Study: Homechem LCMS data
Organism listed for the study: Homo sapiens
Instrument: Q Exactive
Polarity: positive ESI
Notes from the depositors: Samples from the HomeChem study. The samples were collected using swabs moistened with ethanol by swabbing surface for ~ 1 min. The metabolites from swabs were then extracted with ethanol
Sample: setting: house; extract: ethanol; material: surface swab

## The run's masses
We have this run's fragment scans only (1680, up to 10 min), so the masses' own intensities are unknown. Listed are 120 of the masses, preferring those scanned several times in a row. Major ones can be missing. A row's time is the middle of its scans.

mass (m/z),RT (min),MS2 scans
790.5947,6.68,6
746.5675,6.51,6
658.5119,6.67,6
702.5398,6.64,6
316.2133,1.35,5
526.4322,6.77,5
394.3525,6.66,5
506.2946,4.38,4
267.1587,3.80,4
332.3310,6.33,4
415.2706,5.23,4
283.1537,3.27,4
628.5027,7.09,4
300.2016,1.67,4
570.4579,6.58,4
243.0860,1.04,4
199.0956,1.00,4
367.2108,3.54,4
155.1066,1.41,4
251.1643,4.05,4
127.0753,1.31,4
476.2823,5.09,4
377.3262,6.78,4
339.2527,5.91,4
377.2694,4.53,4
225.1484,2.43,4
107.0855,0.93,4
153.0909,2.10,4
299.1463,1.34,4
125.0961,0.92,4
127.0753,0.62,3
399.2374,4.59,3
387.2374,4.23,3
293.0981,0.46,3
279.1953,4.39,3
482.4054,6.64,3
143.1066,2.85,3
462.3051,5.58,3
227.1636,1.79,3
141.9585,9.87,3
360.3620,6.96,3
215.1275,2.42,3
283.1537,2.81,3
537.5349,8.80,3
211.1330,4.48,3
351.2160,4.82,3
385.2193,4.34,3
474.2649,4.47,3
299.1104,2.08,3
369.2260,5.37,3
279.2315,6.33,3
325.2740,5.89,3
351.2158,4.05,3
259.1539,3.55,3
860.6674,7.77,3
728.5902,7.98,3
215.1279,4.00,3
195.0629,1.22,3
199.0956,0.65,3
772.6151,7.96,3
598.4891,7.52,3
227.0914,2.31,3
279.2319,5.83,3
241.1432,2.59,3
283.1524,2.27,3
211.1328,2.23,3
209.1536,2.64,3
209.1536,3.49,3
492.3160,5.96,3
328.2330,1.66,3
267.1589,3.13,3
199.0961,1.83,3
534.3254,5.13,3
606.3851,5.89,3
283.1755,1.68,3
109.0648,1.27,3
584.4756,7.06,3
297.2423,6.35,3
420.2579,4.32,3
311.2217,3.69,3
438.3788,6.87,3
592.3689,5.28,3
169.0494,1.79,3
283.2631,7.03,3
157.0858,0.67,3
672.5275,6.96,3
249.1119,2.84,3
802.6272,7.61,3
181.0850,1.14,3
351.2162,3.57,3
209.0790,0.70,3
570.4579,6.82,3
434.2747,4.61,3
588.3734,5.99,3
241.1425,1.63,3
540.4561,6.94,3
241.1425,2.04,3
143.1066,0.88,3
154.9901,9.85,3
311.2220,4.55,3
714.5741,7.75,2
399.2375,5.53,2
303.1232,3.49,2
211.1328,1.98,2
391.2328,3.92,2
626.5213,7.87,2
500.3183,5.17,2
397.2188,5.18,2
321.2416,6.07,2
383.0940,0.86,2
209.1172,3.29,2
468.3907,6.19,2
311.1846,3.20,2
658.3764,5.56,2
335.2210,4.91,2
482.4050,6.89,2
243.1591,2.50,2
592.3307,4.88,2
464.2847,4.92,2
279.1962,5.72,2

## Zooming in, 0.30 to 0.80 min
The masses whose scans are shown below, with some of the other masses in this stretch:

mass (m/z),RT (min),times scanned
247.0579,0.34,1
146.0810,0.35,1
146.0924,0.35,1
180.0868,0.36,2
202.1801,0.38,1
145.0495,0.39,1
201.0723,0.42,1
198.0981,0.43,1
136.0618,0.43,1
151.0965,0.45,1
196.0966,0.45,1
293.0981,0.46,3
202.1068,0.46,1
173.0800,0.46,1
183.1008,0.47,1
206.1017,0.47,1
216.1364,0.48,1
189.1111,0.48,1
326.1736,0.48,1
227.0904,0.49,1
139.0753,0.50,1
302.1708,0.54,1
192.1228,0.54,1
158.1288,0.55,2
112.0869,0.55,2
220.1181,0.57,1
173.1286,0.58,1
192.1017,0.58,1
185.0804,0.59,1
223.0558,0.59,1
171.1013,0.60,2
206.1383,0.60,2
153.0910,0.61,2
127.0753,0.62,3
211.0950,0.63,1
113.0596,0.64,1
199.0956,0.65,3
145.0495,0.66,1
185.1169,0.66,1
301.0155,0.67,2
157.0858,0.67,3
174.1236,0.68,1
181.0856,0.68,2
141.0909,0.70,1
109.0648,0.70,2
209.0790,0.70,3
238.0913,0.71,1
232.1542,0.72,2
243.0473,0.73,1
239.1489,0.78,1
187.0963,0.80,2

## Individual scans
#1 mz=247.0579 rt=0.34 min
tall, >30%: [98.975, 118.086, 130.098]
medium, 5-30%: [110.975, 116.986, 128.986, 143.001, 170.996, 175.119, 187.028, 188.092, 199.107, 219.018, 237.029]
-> Ion formula probably C11H12NaO5+. This ion alone may not settle the call. Much of the strong signal is not assigned to this ion.

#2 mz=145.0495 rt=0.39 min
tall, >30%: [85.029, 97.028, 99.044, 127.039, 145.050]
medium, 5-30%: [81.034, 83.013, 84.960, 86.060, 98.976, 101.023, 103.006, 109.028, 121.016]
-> Ion formula C6H9O4+; adduct and structure open. Confidence 1.00.
Peak formulas, by exact mass: 145.050 C6H9O4+ precursor | 127.039 C6H7O3+ (H2O lost) | 109.028 C6H5O2+ (2 H2O lost) | 101.023 C4H5O3+ (C2H4O lost) | 99.044 C5H7O2+ (CH2O2 lost) | 97.028 C5H5O2+ (CH4O2 lost) | 85.029 C4H5O2+ (C2H4O2 lost) | 83.013 C4H3O2+ (C2H6O2 lost) | 81.034 C5H5O+ (CH2O2 + H2O lost)

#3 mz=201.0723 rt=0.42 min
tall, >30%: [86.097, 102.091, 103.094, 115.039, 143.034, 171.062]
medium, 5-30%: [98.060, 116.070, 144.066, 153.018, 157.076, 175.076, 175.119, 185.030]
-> Losses from the precursor: CH2O to 171.062, H3PO4 to 103.094.

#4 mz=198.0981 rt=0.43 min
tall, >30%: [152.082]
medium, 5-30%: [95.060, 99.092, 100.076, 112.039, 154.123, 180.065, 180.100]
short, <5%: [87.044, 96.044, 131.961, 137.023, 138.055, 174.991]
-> Ranked ion formulas (unconfirmed): C7H12N5O2+, score 0.54. Top candidate: [M+H]+ of C7H11N5O2. If C7H12N5O2+: fragments: 112.039 C5H6NO2+, 100.076 C5H10NO+, 99.092 C5H11N2+, 95.060 C5H7N2+, 87.044 C4H7O2+.

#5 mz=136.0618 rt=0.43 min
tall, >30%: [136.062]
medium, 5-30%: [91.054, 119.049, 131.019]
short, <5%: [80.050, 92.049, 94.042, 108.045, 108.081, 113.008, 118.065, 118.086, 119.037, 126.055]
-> Ion formula C5H6N5+; adduct and structure open.

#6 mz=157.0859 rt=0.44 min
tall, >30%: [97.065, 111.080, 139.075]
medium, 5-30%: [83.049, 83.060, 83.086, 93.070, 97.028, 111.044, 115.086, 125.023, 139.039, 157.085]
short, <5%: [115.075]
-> Ion formula C8H13O3+; adduct and structure open. Confidence 1.00.
Peak formulas, by exact mass: 157.085 C8H13O3+ precursor | 139.075 C8H11O2+ (H2O lost) | 115.075 C6H11O2+ (C2H2O lost) | 111.080 C7H11O+ (CH2O2 lost) | 111.044 C6H7O2+ (C2H6O lost) | 97.065 C6H9O+ (C2H4O2 lost) | 97.028 C5H5O2+ (C3H8O lost) | 93.070 C7H9+ (CH2O2 + H2O lost) | 83.086 C6H11+ (C2H2O3 lost) | 83.049 C5H7O+ (C3H6O2 lost)

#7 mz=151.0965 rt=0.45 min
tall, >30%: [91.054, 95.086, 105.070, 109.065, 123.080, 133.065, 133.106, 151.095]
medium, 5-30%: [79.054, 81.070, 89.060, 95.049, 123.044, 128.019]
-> Ion formula probably C6H15O4+. Much of the strong signal is not assigned to this ion.

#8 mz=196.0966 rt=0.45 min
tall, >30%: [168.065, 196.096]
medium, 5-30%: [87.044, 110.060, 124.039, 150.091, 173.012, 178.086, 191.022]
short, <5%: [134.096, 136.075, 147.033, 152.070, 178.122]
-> Ion formula C10H14NO3+; adduct and structure open. Confidence 0.99.
Peak formulas, by exact mass: 196.096 C10H14NO3+ precursor | 178.086 C10H12NO2+ (H2O lost) | 168.065 C8H10NO3+ (C2H4 lost) | 152.070 C8H10NO2+ (C2H4O lost) | 150.091 C9H12NO+ (CH2O2 lost) | 124.039 C6H6NO2+ (C4H8O lost) | 110.060 C6H8NO+ (C4H6O2 lost) | 87.044 C4H7O2+

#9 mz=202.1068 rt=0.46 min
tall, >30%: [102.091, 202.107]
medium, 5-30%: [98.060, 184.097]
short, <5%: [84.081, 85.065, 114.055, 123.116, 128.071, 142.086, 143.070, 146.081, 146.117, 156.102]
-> Ion formula C9H16NO4+; adduct and structure open. Confidence 0.95.
Peak formulas, by exact mass: 202.107 C9H16NO4+ precursor | 184.097 C9H14NO3+ (H2O lost) | 156.102 C8H14NO2+ (CH2O2 lost) | 146.117 C7H16NO2+ (C2O2 lost) | 142.086 C7H12NO2+ (C2H4O2 lost) | 128.071 C6H10NO2+ (C3H6O2 lost) | 114.055 C5H8NO2+ (C4H8O2 lost) | 102.091 C5H12NO+ | 98.060 C5H8NO+ | 85.065 C5H9O+

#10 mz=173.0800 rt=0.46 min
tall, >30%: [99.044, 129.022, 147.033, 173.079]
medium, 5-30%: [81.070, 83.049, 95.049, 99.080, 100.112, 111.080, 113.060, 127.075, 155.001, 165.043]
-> Losses from the precursor: CH2O2 to 127.075, C2H4O2 to 113.060, C2H2O3 to 99.080. Fragments with one fitting formula: 127.075 C7H11O2+, 113.060 C6H9O2+, 111.080 C7H11O+, 99.080 C6H11O+, 99.044 C5H7O2+, 95.049 C6H7O+, 83.049 C5H7O+, 81.070 C6H9+.

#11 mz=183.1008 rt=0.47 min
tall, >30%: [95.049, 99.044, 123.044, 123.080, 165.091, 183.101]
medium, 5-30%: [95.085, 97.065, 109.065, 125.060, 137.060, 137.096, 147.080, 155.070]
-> Likely formula C10H14O3 ([M+H]+, ion C10H15O3+). Confidence 0.84.
Peak formulas, by exact mass: 183.101 C10H15O3+ precursor | 165.091 C10H13O2+ (H2O lost) | 155.070 C8H11O3+ (C2H4 lost) | 147.080 C10H11O+ (2 H2O lost) | 137.096 C9H13O+ (CH2O2 lost) | 137.060 C8H9O2+ (C2H6O lost) | 125.060 C7H9O2+ (C3H6O lost) | 123.080 C8H11O+ (C2H4O2 lost) | 123.044 C7H7O2+ (C3H8O lost) | 109.065 C7H9O+ (C3H6O2 lost) | 99.044 C5H7O2+ (C5H8O lost) | 97.065 C6H9O+ (C4H6O2 lost) | 95.085 C7H11+ (C3H4O3 lost) | 95.049 C6H7O+ (C4H8O2 lost)

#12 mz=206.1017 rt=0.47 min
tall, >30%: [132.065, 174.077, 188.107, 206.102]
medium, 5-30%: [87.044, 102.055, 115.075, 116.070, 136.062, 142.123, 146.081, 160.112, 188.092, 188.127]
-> Likely formula C8H15NO5 ([M+H]+, ion C8H16NO5+). Confidence 0.84. Class: Carboxylic acids and derivatives.
Peak formulas, by exact mass: 206.102 C8H16NO5+ precursor | 188.092 C8H14NO4+ (H2O lost) | 146.081 C6H12NO3+ (C2H4O2 lost) | 132.065 C5H10NO3+ (C3H6O2 lost) | 116.070 C5H10NO2+ (C3H6O3 lost) | 115.075 C6H11O2+ (C2H5NO3 lost) | 102.055 C4H8NO2+ | 87.044 C4H7O2+

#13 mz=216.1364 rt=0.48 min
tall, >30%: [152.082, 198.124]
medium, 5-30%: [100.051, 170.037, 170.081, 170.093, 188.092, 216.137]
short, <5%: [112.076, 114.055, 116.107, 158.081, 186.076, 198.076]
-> Unassigned.

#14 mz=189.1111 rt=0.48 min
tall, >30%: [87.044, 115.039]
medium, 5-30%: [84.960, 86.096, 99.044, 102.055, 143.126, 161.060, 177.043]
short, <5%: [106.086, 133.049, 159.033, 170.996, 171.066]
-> Fragments with one fitting formula: 115.039 C5H7O3+, 99.044 C5H7O2+, 87.044 C4H7O2+, 86.096 C5H12N+.

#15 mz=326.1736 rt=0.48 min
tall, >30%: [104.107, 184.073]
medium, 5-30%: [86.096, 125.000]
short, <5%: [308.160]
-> Likely formula C13H28NO6P ([M+H]+, ion C13H29NO6P+). Confidence 0.76.
Peak formulas, by exact mass: 184.073 C5H15NO4P+ | 125.000 C2H6O4P+ | 104.107 C5H14NO+ | 86.096 C5H12N+

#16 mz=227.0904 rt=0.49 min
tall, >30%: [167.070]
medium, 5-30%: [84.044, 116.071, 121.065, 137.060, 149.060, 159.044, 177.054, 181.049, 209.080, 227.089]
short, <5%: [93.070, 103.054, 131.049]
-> Likely formula C11H14O5 ([M+H]+, ion C11H15O5+). Confidence 0.96.
Peak formulas, by exact mass: 227.089 C11H15O5+ precursor | 209.080 C11H13O4+ (H2O lost) | 181.049 C9H9O4+ (C2H6O lost) | 177.054 C10H9O3+ | 167.070 C9H11O3+ (C2H4O2 lost) | 159.044 C10H7O2+ | 149.060 C9H9O2+ (C2H6O3 lost) | 137.060 C8H9O2+ (C3H6O3 lost) | 131.049 C9H7O+ | 121.065 C8H9O+ | 103.054 C8H7+ | 93.070 C7H9+

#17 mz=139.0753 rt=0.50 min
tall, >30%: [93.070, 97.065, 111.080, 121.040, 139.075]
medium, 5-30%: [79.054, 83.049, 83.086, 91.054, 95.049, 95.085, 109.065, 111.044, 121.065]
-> Ion formula C8H11O2+; adduct and structure open. Confidence 1.00.
Peak formulas, by exact mass: 139.075 C8H11O2+ precursor | 121.065 C8H9O+ (H2O lost) | 111.080 C7H11O+ (CO lost) | 111.044 C6H7O2+ (C2H4 lost) | 109.065 C7H9O+ (CH2O lost) | 97.065 C6H9O+ (C2H2O lost) | 95.085 C7H11+ (CO2 lost) | 95.049 C6H7O+ (C2H4O lost) | 93.070 C7H9+ (CH2O2 lost) | 91.054 C7H7+ (CH4O2 lost) | 83.086 C6H11+ (C2O2 lost) | 83.049 C5H7O+ (C3H4O lost) | 79.054 C6H7+ (C2H4O2 lost)

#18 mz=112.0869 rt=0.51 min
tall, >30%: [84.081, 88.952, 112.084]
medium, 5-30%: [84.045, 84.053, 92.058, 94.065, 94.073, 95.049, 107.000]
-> Fragments with one fitting formula: 84.081 C5H10N+. Possible markers: 84.081 (lysine or pipecolate immonium).

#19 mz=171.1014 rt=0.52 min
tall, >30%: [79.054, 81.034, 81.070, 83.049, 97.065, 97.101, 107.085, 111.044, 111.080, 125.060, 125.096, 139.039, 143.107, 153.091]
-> Likely formula C9H14O3 ([M+H]+, ion C9H15O3+). Confidence 0.87.
Peak formulas, by exact mass: 153.091 C9H13O2+ (H2O lost) | 143.107 C8H15O2+ (CO lost) | 125.060 C7H9O2+ (C2H6O lost) | 111.080 C7H11O+ (C2H4O2 lost) | 111.044 C6H7O2+ (C3H8O lost) | 107.085 C8H11+ (CH2O2 + H2O lost) | 97.101 C7H13+ (C2H2O3 lost) | 97.065 C6H9O+ (C3H6O2 lost) | 83.049 C5H7O+ (C4H8O2 lost) | 81.070 C6H9+ (C3H6O3 lost) | 81.034 C5H5O+ (C4H10O2 lost) | 79.054 C6H7+ (C3H8O3 lost)

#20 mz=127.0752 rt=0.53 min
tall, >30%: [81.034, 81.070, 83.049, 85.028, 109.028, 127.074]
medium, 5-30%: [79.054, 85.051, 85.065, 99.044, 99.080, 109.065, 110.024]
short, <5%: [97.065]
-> Losses from the precursor: C2H2O to 85.065, C3H6 to 85.028, CH2O2 to 81.070, C2H6O to 81.034. Fragments with one fitting formula: 109.065 C7H9O+, 99.080 C6H11O+, 99.044 C5H7O2+, 85.065 C5H9O+, 85.028 C4H5O2+, 83.049 C5H7O+, 81.070 C6H9+, 81.034 C5H5O+, 79.054 C6H7+.

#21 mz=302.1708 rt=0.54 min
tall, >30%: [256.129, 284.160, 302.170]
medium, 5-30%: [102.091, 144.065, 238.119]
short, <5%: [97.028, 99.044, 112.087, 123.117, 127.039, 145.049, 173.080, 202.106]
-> C13H24N3O5+ fits the precursor's mass; [M+H]+ of C13H23N3O5. Structure not assigned.
Peak formulas, by exact mass: 302.170 C13H24N3O5+ precursor | 284.160 C13H22N3O4+ (H2O lost) | 256.129 C11H18N3O4+ (C2H6O lost) | 238.119 C11H16N3O3+ | 202.106 C9H16NO4+ | 144.065 C6H10NO3+ | 102.091 C5H12NO+ | 97.028 C5H5O2+

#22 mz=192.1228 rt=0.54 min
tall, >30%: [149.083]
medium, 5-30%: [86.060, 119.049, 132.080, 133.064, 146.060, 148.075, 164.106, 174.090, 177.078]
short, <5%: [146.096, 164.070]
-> Ion formula C8H18NO4+; adduct and structure open. This scan alone may not settle the call.

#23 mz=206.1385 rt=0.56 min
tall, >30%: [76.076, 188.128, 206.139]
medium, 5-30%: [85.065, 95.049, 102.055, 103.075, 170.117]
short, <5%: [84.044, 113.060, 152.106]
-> [M+H]+ of Dexpanthenol (C9H19NO4); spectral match. CC(C)(CO)C(O)C(=O)NCCCO A positional isomer or stereoisomer could give the same spectrum.
Peak formulas, by exact mass: 206.139 C9H20NO4+ precursor | 188.128 C9H18NO3+ (H2O lost) | 170.117 C9H16NO2+ (2 H2O lost) | 152.106 C9H14NO+ (3 H2O lost) | 113.060 C6H9O2+ | 103.075 C5H11O2+ (piece *C(O)C(C)(C)CO) | 102.055 C4H8NO2+ (piece *C(=O)NCCCO) | 95.049 C6H7O+ | 85.065 C5H9O+ | 84.044 C4H6NO+ | 76.076 C3H10NO+

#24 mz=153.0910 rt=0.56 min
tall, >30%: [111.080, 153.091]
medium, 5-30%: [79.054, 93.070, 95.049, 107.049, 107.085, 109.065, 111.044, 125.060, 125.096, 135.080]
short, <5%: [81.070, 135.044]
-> Comes out with scan 19, and together they fit one molecule, C9H14O3, as [M+H]+ there and [M+H-H2O]+ here. The ion is then C9H13O2+.
Peak formulas, by exact mass: 153.091 C9H13O2+ precursor | 125.060 C7H9O2+ (C2H4 lost) | 111.080 C7H11O+ (C2H2O lost) | 111.044 C6H7O2+ (C3H6 lost) | 109.065 C7H9O+ (C2H4O lost) | 107.085 C8H11+ (CH2O2 lost) | 107.049 C7H7O+ (C2H6O lost) | 95.049 C6H7O+ (C3H6O lost) | 93.070 C7H9+ (C2H4O2 lost) | 81.070 C6H9+ (C3H4O2 lost) | 79.054 C6H7+ (C3H6O2 lost)

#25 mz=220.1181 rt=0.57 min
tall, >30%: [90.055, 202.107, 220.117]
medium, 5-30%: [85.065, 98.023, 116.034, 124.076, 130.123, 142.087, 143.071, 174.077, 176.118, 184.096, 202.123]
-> C9H17NO5, [M+H]+: pantothenic acid or an isomer (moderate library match). CC(C)(CO)C(O)C(=O)NCCC(=O)O.
Peak formulas, by exact mass: 220.117 C9H18NO5+ precursor | 202.107 C9H16NO4+ (H2O lost) | 184.096 C9H14NO3+ (2 H2O lost) | 142.087 C7H12NO2+ (C2H6O3 lost) | 124.076 C7H10NO+ | 116.034 C4H6NO3+ | 98.023 C4H4NO2+ | 90.055 C3H8NO2+ | 85.065 C5H9O+

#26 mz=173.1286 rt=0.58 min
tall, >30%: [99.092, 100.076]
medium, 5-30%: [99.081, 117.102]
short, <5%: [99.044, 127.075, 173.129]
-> [M+H]+ of C8H16N2O2; best candidate, uncertain: N-[2-(propanoylamino)ethyl]propanamide, CCC(=O)NCCNC(=O)CC. Confidence 0.53.
Structure candidates for C8H16N2O2 [M+H]+, most likely first: N-[2-(propanoylamino)ethyl]propanamide, CCC(=O)NCCNC(=O)CC (0.53) | not listed (0.47)
Peak formulas, by exact mass: 173.129 C8H17N2O2+ precursor | 117.102 C5H13N2O+ (C3H4O lost) | 100.076 C5H10NO+ (C3H7NO lost) | 99.092 C5H11N2+ (C3H6O2 lost) | 99.081 C6H11O+ (C2H6N2O lost)

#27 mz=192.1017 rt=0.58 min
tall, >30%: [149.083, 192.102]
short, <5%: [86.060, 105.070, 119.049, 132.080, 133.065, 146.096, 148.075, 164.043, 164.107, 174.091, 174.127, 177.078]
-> Ion formula C11H14NO2+; adduct and structure open. Confidence 0.99.
Peak formulas, by exact mass: 192.102 C11H14NO2+ precursor | 177.078 C10H11NO2+• | 174.091 C11H12NO+ (H2O lost) | 164.107 C10H14NO+ (CO lost) | 149.083 C9H11NO+• | 148.075 C9H10NO+ (C2H4O lost) | 146.096 C10H12N+ (CH2O2 lost) | 133.065 C9H9O+ (C2H5NO lost) | 132.080 C9H10N+ (C2H4O2 lost) | 119.049 C8H7O+ (C3H7NO lost) | 86.060 C4H8NO+

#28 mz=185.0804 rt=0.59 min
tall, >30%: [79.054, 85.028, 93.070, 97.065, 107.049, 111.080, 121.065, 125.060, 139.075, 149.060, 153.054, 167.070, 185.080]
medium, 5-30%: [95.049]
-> Ion formula C9H13O4+; adduct and structure open. Confidence 0.94.
Peak formulas, by exact mass: 185.080 C9H13O4+ precursor | 167.070 C9H11O3+ (H2O lost) | 153.054 C8H9O3+ (CH4O lost) | 149.060 C9H9O2+ (2 H2O lost) | 139.075 C8H11O2+ (CH2O2 lost) | 125.060 C7H9O2+ (C2H4O2 lost) | 121.065 C8H9O+ (CH2O2 + H2O lost) | 111.080 C7H11O+ (C2H2O3 lost) | 107.049 C7H7O+ (C2H6O3 lost) | 97.065 C6H9O+ (C3H4O3 lost) | 95.049 C6H7O+ (C3H6O3 lost) | 93.070 C7H9+ (C2H4O4 lost) | 85.028 C4H5O2+ | 79.054 C6H7+

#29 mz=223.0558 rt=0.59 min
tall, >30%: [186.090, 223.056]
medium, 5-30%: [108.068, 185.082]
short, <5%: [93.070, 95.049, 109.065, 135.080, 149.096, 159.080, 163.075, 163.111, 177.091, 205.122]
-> Fragments with one fitting formula: 109.065 C7H9O+, 95.049 C6H7O+, 93.070 C7H9+.

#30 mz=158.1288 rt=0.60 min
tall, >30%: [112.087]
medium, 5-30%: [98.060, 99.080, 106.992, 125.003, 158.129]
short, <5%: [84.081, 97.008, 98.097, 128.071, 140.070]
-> Ion formula C7H16N3O+; adduct and structure open. Confidence 0.98.
Peak formulas, by exact mass: 158.129 C7H16N3O+ precursor | 112.087 C5H10N3+ (C2H6O lost) | 99.080 C6H11O+ (CH5N3 lost) | 98.060 C5H8NO+ (C2H8N2 lost)

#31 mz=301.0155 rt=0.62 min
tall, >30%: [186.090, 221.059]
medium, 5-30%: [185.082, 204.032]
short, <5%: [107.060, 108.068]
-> Losses from the precursor: SO3 to 221.059. Ranked ion formulas (unconfirmed): C10H10ClN4O3S+, score 0.39.

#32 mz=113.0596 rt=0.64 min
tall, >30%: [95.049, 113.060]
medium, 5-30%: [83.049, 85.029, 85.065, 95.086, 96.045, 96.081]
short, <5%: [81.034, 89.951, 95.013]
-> Likely formula C6H8O2 ([M+H]+, ion C6H9O2+). Confidence 0.91.
Structure candidates for C6H8O2 [M+H]+, most likely first: 3-Methyl-1,2-cyclopentanedione, CC1CCC(=O)C1=O (0.12) | 4-methyl-2-oxopent-3-enal, CC(C)=CC(=O)C=O (0.06) | 2-methylpent-2-enedial, CC(C=O)=CCC=O (0.03) | not listed (0.79)
Peak formulas, by exact mass: 113.060 C6H9O2+ precursor | 95.049 C6H7O+ (H2O lost) | 85.065 C5H9O+ (CO lost) | 85.029 C4H5O2+ (C2H4 lost) | 83.049 C5H7O+ (CH2O lost)

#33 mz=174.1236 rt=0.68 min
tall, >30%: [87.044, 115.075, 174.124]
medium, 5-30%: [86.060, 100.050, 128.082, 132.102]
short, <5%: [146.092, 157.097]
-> Likely formula C7H15N3O2 ([M+H]+, ion C7H16N3O2+). Confidence 0.99.
Structure candidates for C7H15N3O2 [M+H]+, most likely first: ethyl 4-(diaminomethylideneamino)butanoate, CCOC(=O)CCCNC(=N)N (in silico) (0.17) | not listed (0.83)
Peak formulas, by exact mass: 174.124 C7H16N3O2+ precursor | 132.102 C6H14NO2+ (CH2N2 lost) | 128.082 C5H10N3O+ (C2H6O lost) | 115.075 C6H11O2+ (CH5N3 lost) | 100.050 C3H6N3O+ (C4H10O lost) | 87.044 C4H7O2+ (C3H9N3 lost) | 86.060 C4H8NO+ (C3H8N2O lost)

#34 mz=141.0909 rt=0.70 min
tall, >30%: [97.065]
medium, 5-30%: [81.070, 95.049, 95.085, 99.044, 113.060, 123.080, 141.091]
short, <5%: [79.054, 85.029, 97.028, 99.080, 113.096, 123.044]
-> Ion formula C8H13O2+; adduct and structure open. Confidence 1.00.
Peak formulas, by exact mass: 141.091 C8H13O2+ precursor | 123.080 C8H11O+ (H2O lost) | 113.060 C6H9O2+ (C2H4 lost) | 99.044 C5H7O2+ (C3H6 lost) | 97.065 C6H9O+ (C2H4O lost) | 95.085 C7H11+ (CH2O2 lost) | 95.049 C6H7O+ (C2H6O lost) | 81.070 C6H9+ (C2H4O2 lost)

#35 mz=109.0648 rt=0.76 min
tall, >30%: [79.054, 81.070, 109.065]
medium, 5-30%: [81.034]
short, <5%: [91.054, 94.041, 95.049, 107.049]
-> Ion formula C7H9O+; adduct and structure open. Confidence 1.00.
Peak formulas, by exact mass: 109.065 C7H9O+ precursor | 91.054 C7H7+ (H2O lost) | 81.070 C6H9+ (CO lost) | 81.034 C5H5O+ (C2H4 lost) | 79.054 C6H7+ (CH2O lost)

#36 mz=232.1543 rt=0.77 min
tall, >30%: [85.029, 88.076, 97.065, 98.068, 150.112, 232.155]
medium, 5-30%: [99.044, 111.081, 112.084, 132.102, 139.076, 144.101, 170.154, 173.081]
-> [M+H]+ of CAR 4:0, C11H21NO4 (rule-based lipid annotation).
Peak formulas, by exact mass: 232.155 C11H22NO4+ precursor | 173.081 C8H13O4+ (C3H9N lost) | 170.154 C10H20NO+ (CH2O3 lost) | 150.112 C6H16NO3+ (C5H6O lost) | 144.101 C7H14NO2+ (C4H8O2 lost) | 132.102 C6H14NO2+ | 111.081 C7H11O+ | 99.044 C5H7O2+ | 97.065 C6H9O+ | 88.076 C4H10NO+ | 85.029 C4H5O2+

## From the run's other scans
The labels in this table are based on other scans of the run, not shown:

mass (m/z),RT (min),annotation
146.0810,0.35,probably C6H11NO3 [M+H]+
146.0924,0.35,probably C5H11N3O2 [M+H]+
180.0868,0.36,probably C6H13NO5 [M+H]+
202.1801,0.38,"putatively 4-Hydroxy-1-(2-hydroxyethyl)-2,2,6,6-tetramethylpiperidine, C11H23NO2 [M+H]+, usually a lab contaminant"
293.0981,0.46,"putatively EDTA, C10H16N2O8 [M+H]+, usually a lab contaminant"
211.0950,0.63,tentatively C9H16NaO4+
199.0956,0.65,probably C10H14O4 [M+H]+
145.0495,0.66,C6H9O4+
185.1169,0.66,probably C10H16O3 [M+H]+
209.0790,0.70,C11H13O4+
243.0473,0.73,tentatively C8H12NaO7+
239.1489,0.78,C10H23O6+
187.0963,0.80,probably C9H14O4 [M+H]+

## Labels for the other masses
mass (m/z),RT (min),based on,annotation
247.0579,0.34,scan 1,tentatively C11H12NaO5+ (the spectrum may be mixed)
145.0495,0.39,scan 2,C6H9O4+
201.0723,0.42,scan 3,unlabelled
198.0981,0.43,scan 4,unlabelled
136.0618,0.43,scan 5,probably C5H6N5+
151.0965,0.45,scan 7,tentatively C6H15O4+ (the spectrum may be mixed)
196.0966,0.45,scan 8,C10H14NO3+
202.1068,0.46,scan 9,C9H16NO4+
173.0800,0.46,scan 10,unlabelled
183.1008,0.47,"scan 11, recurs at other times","probably C10H14O3 [M+H]+ (perhaps background, or a peak's tail)"
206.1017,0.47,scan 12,probably C8H15NO5 [M+H]+
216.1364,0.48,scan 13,unlabelled
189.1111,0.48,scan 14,unlabelled
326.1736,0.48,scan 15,probably C13H28NO6P [M+H]+
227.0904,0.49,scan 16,probably C11H14O5 [M+H]+
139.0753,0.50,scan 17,C8H11O2+
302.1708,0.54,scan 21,probably C13H23N3O5 [M+H]+
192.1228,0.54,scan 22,probably C8H18NO4+
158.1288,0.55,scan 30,C7H16N3O+
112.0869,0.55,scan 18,unlabelled
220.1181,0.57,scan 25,"tentatively pantothenic acid or an isomer, C9H17NO5 [M+H]+"
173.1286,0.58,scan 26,"tentatively N-[2-(propanoylamino)ethyl]propanamide, C8H16N2O2 [M+H]+, usually a lab contaminant"
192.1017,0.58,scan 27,C11H14NO2+
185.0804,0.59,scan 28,C9H13O4+
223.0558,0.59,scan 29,unlabelled
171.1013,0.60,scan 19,probably C9H14O3 [M+H]+
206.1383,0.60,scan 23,"putatively Dexpanthenol, C9H19NO4 [M+H]+"
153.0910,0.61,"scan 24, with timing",probably [M+H-H2O]+ of the molecule that gives 171.1013 (C9H14O3)
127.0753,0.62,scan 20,unlabelled
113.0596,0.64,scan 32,probably C6H8O2 [M+H]+
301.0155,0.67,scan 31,unlabelled
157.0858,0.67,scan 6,C8H13O3+
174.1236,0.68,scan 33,probably C7H15N3O2 [M+H]+
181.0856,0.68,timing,probably [M+H-H2O]+ of the molecule that gives 199.0956 (C10H14O4)
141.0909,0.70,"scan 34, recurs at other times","C8H13O2+ (perhaps background, or a peak's tail)"
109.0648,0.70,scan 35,C7H9O+
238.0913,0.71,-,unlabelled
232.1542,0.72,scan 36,"CAR 4:0, C11H21NO4 [M+H]+"

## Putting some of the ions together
- At 0.60 min, 2 masses probably come from one molecule, C9H14O3: 171.1013 [M+H]+ and 153.0910 [M+H-H2O]+.
- At 0.65 min, 2 masses probably come from one molecule, C10H14O4: 199.0956 [M+H]+ and 181.0856 [M+H-H2O]+.